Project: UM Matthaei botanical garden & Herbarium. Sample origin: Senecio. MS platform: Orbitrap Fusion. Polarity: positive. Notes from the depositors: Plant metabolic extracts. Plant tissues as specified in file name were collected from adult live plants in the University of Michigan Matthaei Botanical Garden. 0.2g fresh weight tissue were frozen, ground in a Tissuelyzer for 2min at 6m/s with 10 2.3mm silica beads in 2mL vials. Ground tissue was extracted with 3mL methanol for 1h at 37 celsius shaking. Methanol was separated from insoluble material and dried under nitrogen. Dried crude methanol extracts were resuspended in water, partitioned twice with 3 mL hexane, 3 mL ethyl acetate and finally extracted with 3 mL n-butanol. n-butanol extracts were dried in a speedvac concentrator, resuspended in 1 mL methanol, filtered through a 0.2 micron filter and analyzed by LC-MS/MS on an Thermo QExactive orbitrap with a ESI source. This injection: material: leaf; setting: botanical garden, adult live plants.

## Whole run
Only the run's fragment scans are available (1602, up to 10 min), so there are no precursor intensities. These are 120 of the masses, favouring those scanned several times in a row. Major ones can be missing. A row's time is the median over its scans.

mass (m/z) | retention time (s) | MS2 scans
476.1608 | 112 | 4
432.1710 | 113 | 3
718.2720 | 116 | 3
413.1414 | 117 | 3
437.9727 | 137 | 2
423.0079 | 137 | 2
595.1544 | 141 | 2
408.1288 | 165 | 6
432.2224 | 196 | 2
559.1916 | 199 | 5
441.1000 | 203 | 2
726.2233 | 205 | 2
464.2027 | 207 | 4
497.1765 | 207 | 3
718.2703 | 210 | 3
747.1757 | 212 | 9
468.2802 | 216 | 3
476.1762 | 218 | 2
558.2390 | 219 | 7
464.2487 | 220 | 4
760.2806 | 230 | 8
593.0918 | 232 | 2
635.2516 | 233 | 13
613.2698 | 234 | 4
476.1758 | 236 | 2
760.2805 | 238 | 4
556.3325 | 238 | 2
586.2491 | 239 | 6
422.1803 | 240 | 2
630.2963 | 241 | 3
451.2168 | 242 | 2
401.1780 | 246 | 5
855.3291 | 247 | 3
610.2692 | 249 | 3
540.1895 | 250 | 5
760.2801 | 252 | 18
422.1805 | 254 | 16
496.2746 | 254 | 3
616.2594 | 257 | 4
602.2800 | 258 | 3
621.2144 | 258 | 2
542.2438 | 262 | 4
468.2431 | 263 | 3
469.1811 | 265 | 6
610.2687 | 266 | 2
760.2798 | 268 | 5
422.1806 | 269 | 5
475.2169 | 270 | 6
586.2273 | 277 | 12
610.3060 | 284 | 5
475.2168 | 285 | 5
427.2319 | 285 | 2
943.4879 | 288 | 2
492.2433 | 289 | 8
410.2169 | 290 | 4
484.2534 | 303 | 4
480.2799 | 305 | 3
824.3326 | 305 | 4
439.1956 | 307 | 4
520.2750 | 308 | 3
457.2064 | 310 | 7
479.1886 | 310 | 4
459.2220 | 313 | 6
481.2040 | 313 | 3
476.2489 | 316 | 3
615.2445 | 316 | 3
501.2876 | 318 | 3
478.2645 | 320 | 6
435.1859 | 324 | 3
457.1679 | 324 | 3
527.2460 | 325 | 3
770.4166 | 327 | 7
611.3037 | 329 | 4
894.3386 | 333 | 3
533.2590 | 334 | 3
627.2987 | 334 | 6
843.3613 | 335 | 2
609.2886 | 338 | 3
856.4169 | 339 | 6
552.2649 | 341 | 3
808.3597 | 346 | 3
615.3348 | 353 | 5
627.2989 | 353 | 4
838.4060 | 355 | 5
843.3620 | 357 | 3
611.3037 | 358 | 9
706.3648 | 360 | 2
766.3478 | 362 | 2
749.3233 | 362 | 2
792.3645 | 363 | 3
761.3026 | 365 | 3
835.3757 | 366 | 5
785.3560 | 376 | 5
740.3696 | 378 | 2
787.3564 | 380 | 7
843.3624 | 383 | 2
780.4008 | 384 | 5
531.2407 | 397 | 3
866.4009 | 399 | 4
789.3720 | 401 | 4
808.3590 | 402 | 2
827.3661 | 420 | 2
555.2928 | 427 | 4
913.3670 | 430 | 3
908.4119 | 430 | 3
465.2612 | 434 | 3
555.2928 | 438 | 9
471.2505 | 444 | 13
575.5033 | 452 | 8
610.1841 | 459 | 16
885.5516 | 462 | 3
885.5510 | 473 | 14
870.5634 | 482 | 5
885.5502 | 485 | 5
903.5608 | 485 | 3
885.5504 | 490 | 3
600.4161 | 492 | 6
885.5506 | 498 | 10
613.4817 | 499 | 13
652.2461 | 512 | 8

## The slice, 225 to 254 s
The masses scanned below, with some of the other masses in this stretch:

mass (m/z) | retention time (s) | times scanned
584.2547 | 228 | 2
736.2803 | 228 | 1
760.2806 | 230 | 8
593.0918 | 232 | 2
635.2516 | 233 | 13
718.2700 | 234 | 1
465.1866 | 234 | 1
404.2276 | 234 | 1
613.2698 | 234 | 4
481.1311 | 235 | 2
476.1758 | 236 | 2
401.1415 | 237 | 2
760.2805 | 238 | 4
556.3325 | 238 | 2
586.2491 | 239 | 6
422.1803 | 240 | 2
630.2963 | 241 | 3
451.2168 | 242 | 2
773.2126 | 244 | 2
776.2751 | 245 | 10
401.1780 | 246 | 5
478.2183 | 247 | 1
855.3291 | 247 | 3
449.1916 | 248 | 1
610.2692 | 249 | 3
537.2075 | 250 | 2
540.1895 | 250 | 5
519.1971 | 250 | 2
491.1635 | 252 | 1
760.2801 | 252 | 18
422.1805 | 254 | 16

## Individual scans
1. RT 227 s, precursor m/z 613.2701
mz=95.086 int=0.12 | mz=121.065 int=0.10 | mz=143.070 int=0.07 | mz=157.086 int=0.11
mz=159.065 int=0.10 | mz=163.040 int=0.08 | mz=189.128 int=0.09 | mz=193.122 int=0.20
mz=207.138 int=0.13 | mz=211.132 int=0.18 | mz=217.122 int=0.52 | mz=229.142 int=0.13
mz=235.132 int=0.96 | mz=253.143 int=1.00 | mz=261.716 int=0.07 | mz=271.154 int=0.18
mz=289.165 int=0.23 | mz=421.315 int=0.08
C26H45O16+; most likely C26H44O16 as [M+H]+. No structure assigned. Confidence 0.94. Class: Fatty Acyls.
Chance of each structure for C26H44O16 [M+H]+:
- CC(CC=CCC(C)C(CC(=O)O)OC1OC(CO)C(O)C(O)C1O)C(CC(=O)O)OC1OC(CO)C(O)C(O)C1O: 17%
- none of these: 83%
Peak formulas, by exact mass:
- 289.165 C14H25O6+
- 271.154 C14H23O5+
- 253.143 C14H21O4+
- 235.132 C14H19O3+
- 217.122 C14H17O2+
- 211.132 C12H19O3+
- 207.138 C13H19O2+
- 193.122 C12H17O2+
- 189.128 C13H17O+
- 163.040 C9H7O3+
- 159.065 C7H11O4+
- 157.086 C8H13O3+
- 143.070 C7H11O3+
- 121.065 C8H9O+
- 95.086 C7H11+

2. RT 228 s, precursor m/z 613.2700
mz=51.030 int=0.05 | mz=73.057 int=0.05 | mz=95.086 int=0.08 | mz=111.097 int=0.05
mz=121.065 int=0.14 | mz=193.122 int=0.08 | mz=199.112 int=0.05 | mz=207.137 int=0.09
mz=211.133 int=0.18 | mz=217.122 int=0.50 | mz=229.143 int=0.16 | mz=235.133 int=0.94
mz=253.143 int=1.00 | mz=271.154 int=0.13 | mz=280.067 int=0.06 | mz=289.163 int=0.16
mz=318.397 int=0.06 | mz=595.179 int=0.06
C26H45O16+; most likely C26H44O16 as [M+H]+. No structure assigned. Confidence 0.92. Class: Fatty Acyls.
Chance of each structure for C26H44O16 [M+H]+:
- CC(CC=CCC(C)C(CC(=O)O)OC1OC(CO)C(O)C(O)C1O)C(CC(=O)O)OC1OC(CO)C(O)C(O)C1O: 17%
- none of these: 83%
Peak formulas, by exact mass:
- 289.163 C14H25O6+
- 271.154 C14H23O5+
- 253.143 C14H21O4+
- 235.133 C14H19O3+
- 229.143 C12H21O4+
- 217.122 C14H17O2+
- 211.133 C12H19O3+
- 207.137 C13H19O2+
- 199.112 C14H15O+
- 193.122 C12H17O2+
- 121.065 C8H9O+
- 95.086 C7H11+

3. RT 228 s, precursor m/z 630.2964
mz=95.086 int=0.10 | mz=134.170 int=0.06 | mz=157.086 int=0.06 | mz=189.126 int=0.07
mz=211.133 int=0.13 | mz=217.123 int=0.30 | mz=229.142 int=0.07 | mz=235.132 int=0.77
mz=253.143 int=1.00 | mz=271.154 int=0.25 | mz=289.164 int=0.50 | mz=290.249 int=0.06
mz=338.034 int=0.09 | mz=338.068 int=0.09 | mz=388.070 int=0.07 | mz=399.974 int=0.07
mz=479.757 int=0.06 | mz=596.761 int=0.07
C26H48NO16+; most likely C26H44O16 as [M+NH4]+. No structure assigned. Confidence 0.97.
Peak formulas, by exact mass:
- 338.034 C10H12NO12+
- 290.249 C19H32NO+
- 289.164 C14H25O6+
- 271.154 C14H23O5+
- 253.143 C14H21O4+
- 235.132 C14H19O3+
- 217.123 C14H17O2+
- 211.133 C12H19O3+
- 157.086 C8H13O3+
- 95.086 C7H11+

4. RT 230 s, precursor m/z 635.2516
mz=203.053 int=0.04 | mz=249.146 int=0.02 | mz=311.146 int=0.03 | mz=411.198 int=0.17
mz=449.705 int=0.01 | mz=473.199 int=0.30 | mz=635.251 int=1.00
Elutes with scan 1, and the two masses fit one molecule, C26H44O16, as [M+H]+ there and [M+Na]+ here. So this ion is probably C26H44NaO16+.
Chance of each structure for C26H44O16 [M+Na]+:
- CC(CC=CCC(C)C(CC(=O)O)OC1OC(CO)C(O)C(O)C1O)C(CC(=O)O)OC1OC(CO)C(O)C(O)C1O: 19%
- none of these: 81%
Peak formulas, by exact mass:
- 635.251 C26H44NaO16+ (precursor)
- 473.199 C20H34NaO11+ (C6H10O5 lost)
- 411.198 C19H32NaO8+
- 311.146 C14H24NaO6+
- 249.146 C13H22NaO3+
- 203.053 C6H12NaO6+

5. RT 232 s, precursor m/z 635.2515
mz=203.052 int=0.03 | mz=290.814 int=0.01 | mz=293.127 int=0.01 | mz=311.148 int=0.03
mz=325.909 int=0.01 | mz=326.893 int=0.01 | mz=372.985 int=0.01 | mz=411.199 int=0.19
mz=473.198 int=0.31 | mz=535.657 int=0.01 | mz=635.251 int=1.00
Comes out with scan 1, and the two masses fit one molecule, C26H44O16, as [M+H]+ there and [M+Na]+ here. The ion is then C26H44NaO16+.
Chance of each structure for C26H44O16 [M+Na]+:
- CC(CC=CCC(C)C(CC(=O)O)OC1OC(CO)C(O)C(O)C1O)C(CC(=O)O)OC1OC(CO)C(O)C(O)C1O: 19%
- none of these: 81%
Peak formulas, by exact mass:
- 635.251 C26H44NaO16+ (precursor)
- 473.198 C20H34NaO11+ (C6H10O5 lost)
- 411.199 C19H32NaO8+
- 203.052 C6H12NaO6+

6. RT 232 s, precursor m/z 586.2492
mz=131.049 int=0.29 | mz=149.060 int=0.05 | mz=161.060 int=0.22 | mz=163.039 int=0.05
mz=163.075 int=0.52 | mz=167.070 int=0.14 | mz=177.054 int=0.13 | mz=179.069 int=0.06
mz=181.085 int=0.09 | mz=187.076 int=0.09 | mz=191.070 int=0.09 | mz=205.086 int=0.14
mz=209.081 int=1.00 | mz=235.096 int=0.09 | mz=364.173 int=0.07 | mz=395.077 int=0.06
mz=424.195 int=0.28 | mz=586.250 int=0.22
[M+NH4]+ of C27H36O13; a weak lead is COc1cc(C=CCO)ccc1OC(CO)C(OC1OC(CO)C(O)C(O)C1O)c1cc(OC)c(O)c(OC)c1 or something close to it. Confidence 0.52.
Chance of each structure for C27H36O13 [M+NH4]+:
- COc1cc(C=CCO)ccc1OC(CO)C(OC1OC(CO)C(O)C(O)C1O)c1cc(OC)c(O)c(OC)c1: 15%
- COc1cc(C=CCO)ccc1OC(CO)C(O)c1cc(OC)c(OC2OC(CO)C(O)C(O)C2O)c(OC)c1: 7%
- Guaiacylglycerol beta-sinapyl ether 7-O-glucoside, COc1cc(C(OC2OC(CO)C(O)C(O)C2O)C(CO)Oc2c(OC)cc(C=CCO)cc2OC)ccc1O: 4%
- Citrusin B, COc1cc(C(O)C(CO)Oc2c(OC)cc(C=CCO)cc2OC)ccc1OC1OC(CO)C(O)C(O)C1O: 3%
- none of these: 71%
Peak formulas, by exact mass:
- 586.250 C27H40NO13+ (precursor)
- 235.096 C13H15O4+
- 209.081 C11H13O4+
- 205.086 C12H13O3+
- 191.070 C11H11O3+
- 187.076 C12H11O2+
- 181.085 C10H13O3+
- 179.069 C10H11O3+
- 177.054 C10H9O3+
- 167.070 C9H11O3+
- 163.075 C10H11O2+
- 163.039 C9H7O3+
- 161.060 C10H9O2+
- 149.060 C9H9O2+
- 131.049 C9H7O+

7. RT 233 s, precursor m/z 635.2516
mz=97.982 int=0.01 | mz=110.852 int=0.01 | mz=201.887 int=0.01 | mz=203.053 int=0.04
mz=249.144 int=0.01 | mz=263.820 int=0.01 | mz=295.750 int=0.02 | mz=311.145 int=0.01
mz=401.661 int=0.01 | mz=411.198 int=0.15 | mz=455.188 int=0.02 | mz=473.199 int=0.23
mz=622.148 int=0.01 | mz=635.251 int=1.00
Appears at about the same time as scan 1, and the two masses fit one molecule, C26H44O16, as [M+H]+ there and [M+Na]+ here. That would make the ion C26H44NaO16+.
Chance of each structure for C26H44O16 [M+Na]+:
- CC(CC=CCC(C)C(CC(=O)O)OC1OC(CO)C(O)C(O)C1O)C(CC(=O)O)OC1OC(CO)C(O)C(O)C1O: 19%
- none of these: 81%
Peak formulas, by exact mass:
- 635.251 C26H44NaO16+ (precursor)
- 473.199 C20H34NaO11+ (C6H10O5 lost)
- 455.188 C20H32NaO10+ (C6H12O6 lost)
- 411.198 C19H32NaO8+
- 311.145 C23H19O+
- 203.053 C6H12NaO6+

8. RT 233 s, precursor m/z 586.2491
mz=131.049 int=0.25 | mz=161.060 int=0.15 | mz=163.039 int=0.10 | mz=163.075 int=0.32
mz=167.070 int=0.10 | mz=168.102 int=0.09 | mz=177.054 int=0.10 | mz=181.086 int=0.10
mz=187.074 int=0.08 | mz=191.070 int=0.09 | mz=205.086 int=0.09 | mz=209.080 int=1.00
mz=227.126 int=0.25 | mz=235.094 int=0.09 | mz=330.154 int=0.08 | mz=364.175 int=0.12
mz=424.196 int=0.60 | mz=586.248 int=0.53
The ion is C27H40NO13+. Confidence 1.00.
Peak formulas, by exact mass:
- 586.248 C27H40NO13+ (precursor)
- 424.196 C21H30NO8+ (C6H10O5 lost)
- 364.175 C19H26NO6+
- 330.154 C15H24NO7+
- 209.080 C11H13O4+
- 205.086 C12H13O3+
- 191.070 C11H11O3+
- 181.086 C10H13O3+
- 177.054 C10H9O3+
- 168.102 C9H14NO2+
- 167.070 C9H11O3+
- 163.075 C10H11O2+
- 163.039 C9H7O3+
- 161.060 C10H9O2+
- 131.049 C9H7O+

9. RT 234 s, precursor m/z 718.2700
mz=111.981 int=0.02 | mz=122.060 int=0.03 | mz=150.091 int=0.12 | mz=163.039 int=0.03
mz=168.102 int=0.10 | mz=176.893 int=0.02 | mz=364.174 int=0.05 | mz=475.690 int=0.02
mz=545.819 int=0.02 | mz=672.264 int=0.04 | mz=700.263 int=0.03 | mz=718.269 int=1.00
Best formula C35H43NO15 as [M+H]+; not identified further.
Peak formulas, by exact mass:
- 718.269 C35H44NO15+ (precursor)
- 700.263 C35H42NO14+ (H2O lost)
- 672.264 C34H42NO13+ (CH2O2 lost)
- 168.102 C9H14NO2+
- 163.039 C9H7O3+
- 150.091 C9H12NO+
- 122.060 C7H8NO+

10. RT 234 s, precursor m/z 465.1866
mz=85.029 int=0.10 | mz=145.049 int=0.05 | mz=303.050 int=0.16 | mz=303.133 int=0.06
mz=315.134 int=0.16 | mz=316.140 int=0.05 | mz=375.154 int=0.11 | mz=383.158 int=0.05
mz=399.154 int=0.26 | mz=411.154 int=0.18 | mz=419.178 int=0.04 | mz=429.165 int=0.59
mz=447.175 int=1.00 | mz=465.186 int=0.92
C22H29N2O9+ fits the precursor's mass; [M+H]+ of C22H28N2O9. Structure not assigned.
Peak formulas, by exact mass:
- 465.186 C22H29N2O9+ (precursor)
- 447.175 C22H27N2O8+ (H2O lost)
- 429.165 C22H25N2O7+ (2 H2O lost)
- 411.154 C22H23N2O6+ (3 H2O lost)
- 375.154 C19H23N2O6+ (C3H6O3 lost)
- 315.134 C17H19N2O4+ (C5H10O5 lost)
- 303.133 C16H19N2O4+ (C6H10O5 lost)
- 303.050 C15H11O7+ (C7H18N2O2 lost)
- 145.049 C6H9O4+
- 85.029 C4H5O2+

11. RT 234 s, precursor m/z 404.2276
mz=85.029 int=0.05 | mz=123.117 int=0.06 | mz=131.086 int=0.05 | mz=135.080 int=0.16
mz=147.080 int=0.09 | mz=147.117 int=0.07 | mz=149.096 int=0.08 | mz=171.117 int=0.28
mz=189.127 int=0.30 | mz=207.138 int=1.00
Level 3: related to the [M+NH4]+ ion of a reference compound, CC(=O)CCC1=C(C)C(OC2OC(CO)C(O)C(O)C2O)C(O)CC1(C)C, with -H2 (-2.0157 Da). (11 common, 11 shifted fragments) That gives C19H30O8 ([M+NH4]+). The scaffold is a hypothesis.
Peak formulas, by exact mass:
- 207.138 C13H19O2+ (C6H15NO6 lost)
- 189.127 C13H17O+
- 171.117 C13H15+
- 149.096 C10H13O+
- 147.117 C11H15+
- 147.080 C10H11O+
- 135.080 C9H11O+
- 131.086 C10H11+
- 85.029 C4H5O2+

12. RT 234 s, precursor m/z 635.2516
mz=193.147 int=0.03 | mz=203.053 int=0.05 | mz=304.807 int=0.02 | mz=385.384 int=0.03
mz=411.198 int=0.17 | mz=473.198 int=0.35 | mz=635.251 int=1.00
Appears at about the same time as scan 1, and the two masses fit one molecule, C26H44O16, as [M+H]+ there and [M+Na]+ here. That would make the ion C26H44NaO16+.
Chance of each structure for C26H44O16 [M+Na]+:
- CC(CC=CCC(C)C(CC(=O)O)OC1OC(CO)C(O)C(O)C1O)C(CC(=O)O)OC1OC(CO)C(O)C(O)C1O: 18%
- none of these: 82%
Peak formulas, by exact mass:
- 635.251 C26H44NaO16+ (precursor)
- 473.198 C20H34NaO11+ (C6H10O5 lost)
- 411.198 C19H32NaO8+
- 203.053 C6H12NaO6+

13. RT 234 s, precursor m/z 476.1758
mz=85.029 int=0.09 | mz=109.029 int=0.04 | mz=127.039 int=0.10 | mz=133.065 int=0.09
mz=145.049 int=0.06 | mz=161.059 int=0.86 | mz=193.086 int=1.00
C20H30NO12+; most likely C20H26O12 as [M+NH4]+. No structure assigned. Confidence 0.99. Class: Organooxygen compounds.
Chance of each structure for C20H26O12 [M+NH4]+:
- COc1cc(C=CCO)cc(OC)c1OC1OC(COC(=O)CC(=O)O)C(O)C(O)C1O (in silico): 20%
- none of these: 80%
Peak formulas, by exact mass:
- 193.086 C11H13O3+
- 161.059 C10H9O2+
- 145.049 C6H9O4+
- 133.065 C9H9O+
- 127.039 C6H7O3+
- 109.029 C6H5O2+
- 85.029 C4H5O2+

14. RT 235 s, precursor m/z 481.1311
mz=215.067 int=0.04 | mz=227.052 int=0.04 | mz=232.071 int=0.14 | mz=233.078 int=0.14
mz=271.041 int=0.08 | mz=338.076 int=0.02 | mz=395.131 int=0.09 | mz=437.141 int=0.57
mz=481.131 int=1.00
Elutes with scan 13, and together they fit one molecule, C20H26O12, as [M+NH4]+ there and [M+Na]+ here. So this ion is probably C20H26NaO12+.
Chance of each structure for C20H26O12 [M+Na]+:
- COc1cc(C=CCO)cc(OC)c1OC1OC(COC(=O)CC(=O)O)C(O)C(O)C1O (in silico): 20%
- none of these: 80%
Peak formulas, by exact mass:
- 481.131 C20H26NaO12+ (precursor)
- 437.141 C19H26NaO10+ (CO2 lost)
- 395.131 C17H24NaO9+ (C3H2O3 lost)
- 233.078 C11H14NaO4+
- 232.071 C11H13NaO4+•
- 227.052 C8H12NaO6+
- 215.067 C11H12NaO3+

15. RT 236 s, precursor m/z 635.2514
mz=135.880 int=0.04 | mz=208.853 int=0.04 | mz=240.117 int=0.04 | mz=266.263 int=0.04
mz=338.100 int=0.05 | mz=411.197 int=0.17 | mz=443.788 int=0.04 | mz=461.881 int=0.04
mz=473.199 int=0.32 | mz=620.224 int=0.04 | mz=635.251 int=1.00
Elutes with scan 1, and the two masses fit one molecule, C26H44O16, as [M+H]+ there and [M+Na]+ here. That would make the ion C26H44NaO16+.
Chance of each structure for C26H44O16 [M+Na]+:
- CC(CC=CCC(C)C(CC(=O)O)OC1OC(CO)C(O)C(O)C1O)C(CC(=O)O)OC1OC(CO)C(O)C(O)C1O: 17%
- none of these: 83%
Peak formulas, by exact mass:
- 635.251 C26H44NaO16+ (precursor)
- 473.199 C20H34NaO11+ (C6H10O5 lost)
- 411.197 C19H32NaO8+
- 338.100 C16H18O8+•

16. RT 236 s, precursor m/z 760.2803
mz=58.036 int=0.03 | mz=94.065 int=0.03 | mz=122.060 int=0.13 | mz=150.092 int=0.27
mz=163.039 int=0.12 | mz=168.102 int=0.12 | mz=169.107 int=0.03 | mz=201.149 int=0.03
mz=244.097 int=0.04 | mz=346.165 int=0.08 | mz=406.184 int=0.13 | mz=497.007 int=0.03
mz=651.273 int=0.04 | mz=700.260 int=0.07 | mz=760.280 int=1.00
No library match. Formula: undetermined. Neutral losses: C2H4O2 to 700.260. Small ions: 150.092 C9H12NO+, 122.060 C7H8NO+, 94.065 C6H8N+.

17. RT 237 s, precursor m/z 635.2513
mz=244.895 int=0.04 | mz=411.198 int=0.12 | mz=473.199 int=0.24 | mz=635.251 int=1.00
Comes out with scan 1, and the two masses fit one molecule, C26H44O16, as [M+H]+ there and [M+Na]+ here. That would make the ion C26H44NaO16+.
Chance of each structure for C26H44O16 [M+Na]+:
- CC(CC=CCC(C)C(CC(=O)O)OC1OC(CO)C(O)C(O)C1O)C(CC(=O)O)OC1OC(CO)C(O)C(O)C1O: 17%
- none of these: 83%
Peak formulas, by exact mass:
- 635.251 C26H44NaO16+ (precursor)
- 473.199 C20H34NaO11+ (C6H10O5 lost)
- 411.198 C19H32NaO8+

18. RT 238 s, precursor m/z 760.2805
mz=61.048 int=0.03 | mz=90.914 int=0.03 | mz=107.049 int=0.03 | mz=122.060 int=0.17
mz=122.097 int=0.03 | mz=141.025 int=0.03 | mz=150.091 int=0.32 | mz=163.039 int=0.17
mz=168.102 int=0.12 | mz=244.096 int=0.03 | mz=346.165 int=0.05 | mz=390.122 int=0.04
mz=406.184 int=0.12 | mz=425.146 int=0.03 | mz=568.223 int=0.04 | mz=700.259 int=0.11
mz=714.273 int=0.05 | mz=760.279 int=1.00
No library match. Formula: undetermined. Neutral losses: CH2O2 to 714.273, C2H4O2 to 700.259. Small ions: 122.097 C8H12N+, 107.049 C7H7O+.

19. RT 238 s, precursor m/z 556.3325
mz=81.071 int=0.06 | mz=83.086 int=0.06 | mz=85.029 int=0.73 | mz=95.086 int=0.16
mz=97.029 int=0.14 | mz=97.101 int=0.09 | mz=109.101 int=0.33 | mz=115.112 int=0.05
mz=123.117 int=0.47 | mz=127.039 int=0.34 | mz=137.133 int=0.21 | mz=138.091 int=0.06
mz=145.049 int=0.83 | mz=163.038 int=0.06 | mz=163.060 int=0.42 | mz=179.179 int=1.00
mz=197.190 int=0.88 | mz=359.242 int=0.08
[M+NH4]+ of C25H46O12; a weak lead is CC(CCC1C(C)CC(OC2OC(CO)C(O)C(O)C2O)CC1(C)C)OC1OC(CO)C(O)C(O)C1O or something close to it. Confidence 0.51.
Peak formulas, by exact mass:
- 359.242 C19H35O6+ (C6H15NO6 lost)
- 197.190 C13H25O+
- 179.179 C13H23+
- 163.060 C6H11O5+
- 163.038 C9H7O3+
- 145.049 C6H9O4+
- 137.133 C10H17+
- 127.039 C6H7O3+
- 123.117 C9H15+
- 115.112 C7H15O+
- 109.101 C8H13+
- 97.101 C7H13+
- 97.029 C5H5O2+
- 95.086 C7H11+
- 85.029 C4H5O2+
- 83.086 C6H11+
- 81.071 C6H9+

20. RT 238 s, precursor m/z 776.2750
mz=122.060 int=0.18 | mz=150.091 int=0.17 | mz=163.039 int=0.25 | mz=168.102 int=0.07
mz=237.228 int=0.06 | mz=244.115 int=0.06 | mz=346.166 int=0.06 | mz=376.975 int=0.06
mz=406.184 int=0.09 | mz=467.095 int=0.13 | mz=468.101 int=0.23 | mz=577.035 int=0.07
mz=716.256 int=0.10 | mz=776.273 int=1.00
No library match. Formula: undetermined. Neutral losses: C2H4O2 to 716.256. Small ions: 122.060 C7H8NO+.

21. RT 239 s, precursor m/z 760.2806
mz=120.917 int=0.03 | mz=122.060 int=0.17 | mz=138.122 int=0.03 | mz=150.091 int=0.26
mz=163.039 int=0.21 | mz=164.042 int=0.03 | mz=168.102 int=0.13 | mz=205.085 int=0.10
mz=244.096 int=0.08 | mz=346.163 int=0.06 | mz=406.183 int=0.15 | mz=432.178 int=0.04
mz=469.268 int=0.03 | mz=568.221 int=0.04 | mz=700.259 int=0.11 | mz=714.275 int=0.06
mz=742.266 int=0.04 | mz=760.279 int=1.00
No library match. Formula: undetermined. Neutral losses: CH2O2 to 714.275, C2H4O2 to 700.259.

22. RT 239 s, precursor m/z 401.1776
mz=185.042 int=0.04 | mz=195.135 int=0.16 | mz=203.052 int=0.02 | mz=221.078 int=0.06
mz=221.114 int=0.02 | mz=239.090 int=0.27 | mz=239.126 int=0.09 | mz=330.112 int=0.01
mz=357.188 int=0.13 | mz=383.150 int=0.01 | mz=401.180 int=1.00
C17H30NaO9+; most likely C17H30O9 as [M+Na]+. No structure assigned. Confidence 0.98.
Chance of each structure for C17H30O9 [M+Na]+:
- CC(CCCCCCC(=O)CC(=O)O)OC1OC(CO)C(O)C(O)C1O (in silico): 6%
- O=C(O)CC(=O)CCCCCCCCOC1OC(CO)C(O)C(O)C1O (in silico): 5%
- none of these: 89%
Peak formulas, by exact mass:
- 401.180 C17H30NaO9+ (precursor)
- 357.188 C16H30NaO7+ (CO2 lost)
- 239.126 C11H20NaO4+ (C6H10O5 lost)
- 239.090 C10H16NaO5+ (C7H14O4 lost)
- 221.078 C10H14NaO4+ (C7H16O5 lost)
- 203.052 C6H12NaO6+ (C11H18O3 lost)
- 195.135 C10H20NaO2+
- 185.042 C6H10NaO5+

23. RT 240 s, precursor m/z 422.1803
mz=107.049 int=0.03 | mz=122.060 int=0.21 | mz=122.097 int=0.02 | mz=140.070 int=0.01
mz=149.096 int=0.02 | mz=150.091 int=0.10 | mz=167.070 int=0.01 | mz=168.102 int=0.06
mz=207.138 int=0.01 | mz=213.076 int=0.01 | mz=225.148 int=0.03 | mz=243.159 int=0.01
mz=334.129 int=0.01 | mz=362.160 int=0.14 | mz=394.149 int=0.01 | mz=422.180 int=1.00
C21H28NO8+; most likely C21H27NO8 as [M+H]+. No structure assigned. Confidence 0.80. Class: Carboxylic acids and derivatives.
Peak formulas, by exact mass:
- 422.180 C21H28NO8+ (precursor)
- 394.149 C19H24NO8+ (C2H4 lost)
- 362.160 C19H24NO6+ (C2H4O2 lost)
- 334.129 C17H20NO6+ (C4H8O2 lost)
- 243.159 C13H23O4+ (C8H5NO4 lost)
- 225.148 C13H21O3+ (C8H7NO5 lost)
- 213.076 C10H13O5+
- 207.138 C13H19O2+
- 168.102 C9H14NO2+
- 167.070 C9H11O3+
- 150.091 C9H12NO+
- 149.096 C10H13O+
- 140.070 C7H10NO2+
- 122.097 C8H12N+
- 122.060 C7H8NO+
- 107.049 C7H7O+

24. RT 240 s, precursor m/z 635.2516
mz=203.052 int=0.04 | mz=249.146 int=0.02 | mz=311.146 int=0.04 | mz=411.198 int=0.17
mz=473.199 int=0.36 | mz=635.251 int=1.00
This mass peaks at the same time as that of scan 1, and the two masses fit one molecule, C26H44O16, as [M+H]+ there and [M+Na]+ here. So this ion is probably C26H44NaO16+.
Chance of each structure for C26H44O16 [M+Na]+:
- CC(CC=CCC(C)C(CC(=O)O)OC1OC(CO)C(O)C(O)C1O)C(CC(=O)O)OC1OC(CO)C(O)C(O)C1O: 19%
- none of these: 81%
Peak formulas, by exact mass:
- 635.251 C26H44NaO16+ (precursor)
- 473.199 C20H34NaO11+ (C6H10O5 lost)
- 411.198 C19H32NaO8+
- 311.146 C14H24NaO6+
- 249.146 C13H22NaO3+
- 203.052 C6H12NaO6+

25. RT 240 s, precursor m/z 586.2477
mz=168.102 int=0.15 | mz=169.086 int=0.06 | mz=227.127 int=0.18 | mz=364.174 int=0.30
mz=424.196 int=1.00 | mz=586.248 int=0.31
Tentative composition C27H40NO13+. A better scan would help confirm this. Confidence 0.86.
Peak formulas, by exact mass:
- 586.248 C27H40NO13+ (precursor)
- 424.196 C21H30NO8+ (C6H10O5 lost)
- 364.174 C19H26NO6+
- 227.127 C12H19O4+
- 169.086 C9H13O3+
- 168.102 C9H14NO2+

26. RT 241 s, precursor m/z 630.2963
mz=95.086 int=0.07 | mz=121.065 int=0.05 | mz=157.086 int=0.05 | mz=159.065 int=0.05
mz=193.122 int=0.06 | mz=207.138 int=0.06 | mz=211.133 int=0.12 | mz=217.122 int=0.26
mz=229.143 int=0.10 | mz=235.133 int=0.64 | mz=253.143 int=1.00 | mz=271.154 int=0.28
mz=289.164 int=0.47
C26H48NO16+; most likely C26H44O16 as [M+NH4]+. No structure assigned. Confidence 0.99. Class: Fatty Acyls.
Peak formulas, by exact mass:
- 289.164 C14H25O6+
- 271.154 C14H23O5+
- 253.143 C14H21O4+
- 235.133 C14H19O3+
- 229.143 C12H21O4+
- 217.122 C14H17O2+
- 211.133 C12H19O3+
- 207.138 C13H19O2+
- 193.122 C12H17O2+
- 159.065 C7H11O4+
- 157.086 C8H13O3+
- 121.065 C8H9O+
- 95.086 C7H11+

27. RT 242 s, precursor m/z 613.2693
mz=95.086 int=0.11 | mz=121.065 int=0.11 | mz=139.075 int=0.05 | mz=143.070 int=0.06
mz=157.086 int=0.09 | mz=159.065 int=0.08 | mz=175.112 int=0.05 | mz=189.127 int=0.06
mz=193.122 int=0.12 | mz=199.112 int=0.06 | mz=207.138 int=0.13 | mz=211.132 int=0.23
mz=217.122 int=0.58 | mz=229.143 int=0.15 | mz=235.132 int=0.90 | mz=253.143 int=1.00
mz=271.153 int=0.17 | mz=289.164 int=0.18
The ion is C26H45O16+. Confidence 0.97. Class: Fatty Acyls.
Peak formulas, by exact mass:
- 289.164 C14H25O6+
- 271.153 C14H23O5+
- 253.143 C14H21O4+
- 235.132 C14H19O3+
- 229.143 C12H21O4+
- 217.122 C14H17O2+
- 211.132 C12H19O3+
- 207.138 C13H19O2+
- 199.112 C14H15O+
- 193.122 C12H17O2+
- 189.127 C13H17O+
- 175.112 C12H15O+
- 159.065 C7H11O4+
- 157.086 C8H13O3+
- 143.070 C7H11O3+
- 139.075 C8H11O2+
- 121.065 C8H9O+
- 95.086 C7H11+

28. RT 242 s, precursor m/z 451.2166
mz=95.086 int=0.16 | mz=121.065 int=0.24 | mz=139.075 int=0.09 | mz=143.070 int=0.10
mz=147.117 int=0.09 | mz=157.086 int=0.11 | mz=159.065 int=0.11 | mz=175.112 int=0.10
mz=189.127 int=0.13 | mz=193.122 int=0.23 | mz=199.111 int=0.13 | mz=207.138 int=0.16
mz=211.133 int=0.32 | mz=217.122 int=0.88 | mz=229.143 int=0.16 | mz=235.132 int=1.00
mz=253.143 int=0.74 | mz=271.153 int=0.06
C20H35O11+; most likely C20H34O11 as [M+H]+. No structure assigned. Confidence 0.96.
Chance of each structure for C20H34O11 [M+H]+:
- CC(CC=CCC(C)C(CC(=O)O)OC1OC(CO)C(O)C(O)C1O)C(O)CC(=O)O: 24%
- none of these: 76%
Peak formulas, by exact mass:
- 271.153 C14H23O5+ (C6H12O6 lost)
- 253.143 C14H21O4+ (C6H14O7 lost)
- 235.132 C14H19O3+
- 229.143 C12H21O4+
- 217.122 C14H17O2+
- 211.133 C12H19O3+
- 207.138 C13H19O2+
- 199.111 C14H15O+
- 193.122 C12H17O2+
- 189.127 C13H17O+
- 175.112 C12H15O+
- 159.065 C7H11O4+
- 157.086 C8H13O3+
- 147.117 C11H15+
- 143.070 C7H11O3+
- 139.075 C8H11O2+
- 121.065 C8H9O+
- 95.086 C7H11+

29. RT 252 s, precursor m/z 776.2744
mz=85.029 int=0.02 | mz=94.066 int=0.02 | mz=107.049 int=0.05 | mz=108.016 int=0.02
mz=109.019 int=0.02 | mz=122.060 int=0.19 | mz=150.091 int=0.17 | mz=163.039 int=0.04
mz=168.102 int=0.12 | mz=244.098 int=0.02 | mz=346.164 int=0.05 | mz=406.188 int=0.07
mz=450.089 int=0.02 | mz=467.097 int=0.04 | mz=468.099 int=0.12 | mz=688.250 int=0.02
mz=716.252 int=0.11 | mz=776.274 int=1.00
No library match. Formula: undetermined. Neutral losses: C2H4O2 to 716.252. Small ions: 107.049 C7H7O+, 94.066 C6H8N+, 85.029 C4H5O2+.

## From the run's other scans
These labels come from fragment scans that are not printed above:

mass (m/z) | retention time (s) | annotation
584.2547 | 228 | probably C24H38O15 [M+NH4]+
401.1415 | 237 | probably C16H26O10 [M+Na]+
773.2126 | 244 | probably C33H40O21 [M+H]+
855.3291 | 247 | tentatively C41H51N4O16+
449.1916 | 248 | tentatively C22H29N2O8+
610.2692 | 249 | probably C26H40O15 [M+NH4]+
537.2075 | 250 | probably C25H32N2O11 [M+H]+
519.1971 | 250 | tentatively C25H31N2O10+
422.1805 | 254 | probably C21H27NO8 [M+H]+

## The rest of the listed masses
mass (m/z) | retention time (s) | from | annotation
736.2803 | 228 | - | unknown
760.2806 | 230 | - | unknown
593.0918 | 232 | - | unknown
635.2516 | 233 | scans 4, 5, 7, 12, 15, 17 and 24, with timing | probably [M+Na]+ of the molecule that gives 613.2698 (C26H44O16)
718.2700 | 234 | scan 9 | probably C35H43NO15 [M+H]+
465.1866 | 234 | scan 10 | probably C22H28N2O9 [M+H]+
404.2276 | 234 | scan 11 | probably C19H30O8 [M+NH4]+
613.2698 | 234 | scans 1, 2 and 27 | probably C26H44O16 [M+H]+
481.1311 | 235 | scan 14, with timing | probably [M+Na]+ of the molecule that gives 476.1758 (C20H26O12)
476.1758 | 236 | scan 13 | probably C20H26O12 [M+NH4]+
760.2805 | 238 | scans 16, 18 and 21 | unknown
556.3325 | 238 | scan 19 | tentatively CC(CCC1C(C)CC(OC2OC(CO)C(O)C(O)C2O)CC1(C)C)OC1OC(CO)C(O)C(O)C1O or an isomer, C25H46O12 [M+NH4]+
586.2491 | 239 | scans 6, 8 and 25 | tentatively COc1cc(C=CCO)ccc1OC(CO)C(OC1OC(CO)C(O)C(O)C1O)c1cc(OC)c(O)c(OC)c1 or an isomer, C27H36O13 [M+NH4]+
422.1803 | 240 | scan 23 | probably C21H27NO8 [M+H]+
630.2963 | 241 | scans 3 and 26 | probably C26H44O16 [M+NH4]+
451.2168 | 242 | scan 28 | probably C20H34O11 [M+H]+
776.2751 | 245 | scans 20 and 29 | unknown
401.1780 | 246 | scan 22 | probably C17H30O9 [M+Na]+
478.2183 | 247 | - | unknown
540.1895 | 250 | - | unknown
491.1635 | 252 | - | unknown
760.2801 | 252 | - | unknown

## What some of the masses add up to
- At 234 s, 2 masses probably come from one molecule, C26H44O16: 613.2698 [M+H]+ and 635.2516 [M+Na]+.
- At 236 s, 2 masses probably come from one molecule, C20H26O12: 476.1758 [M+NH4]+ and 481.1311 [M+Na]+.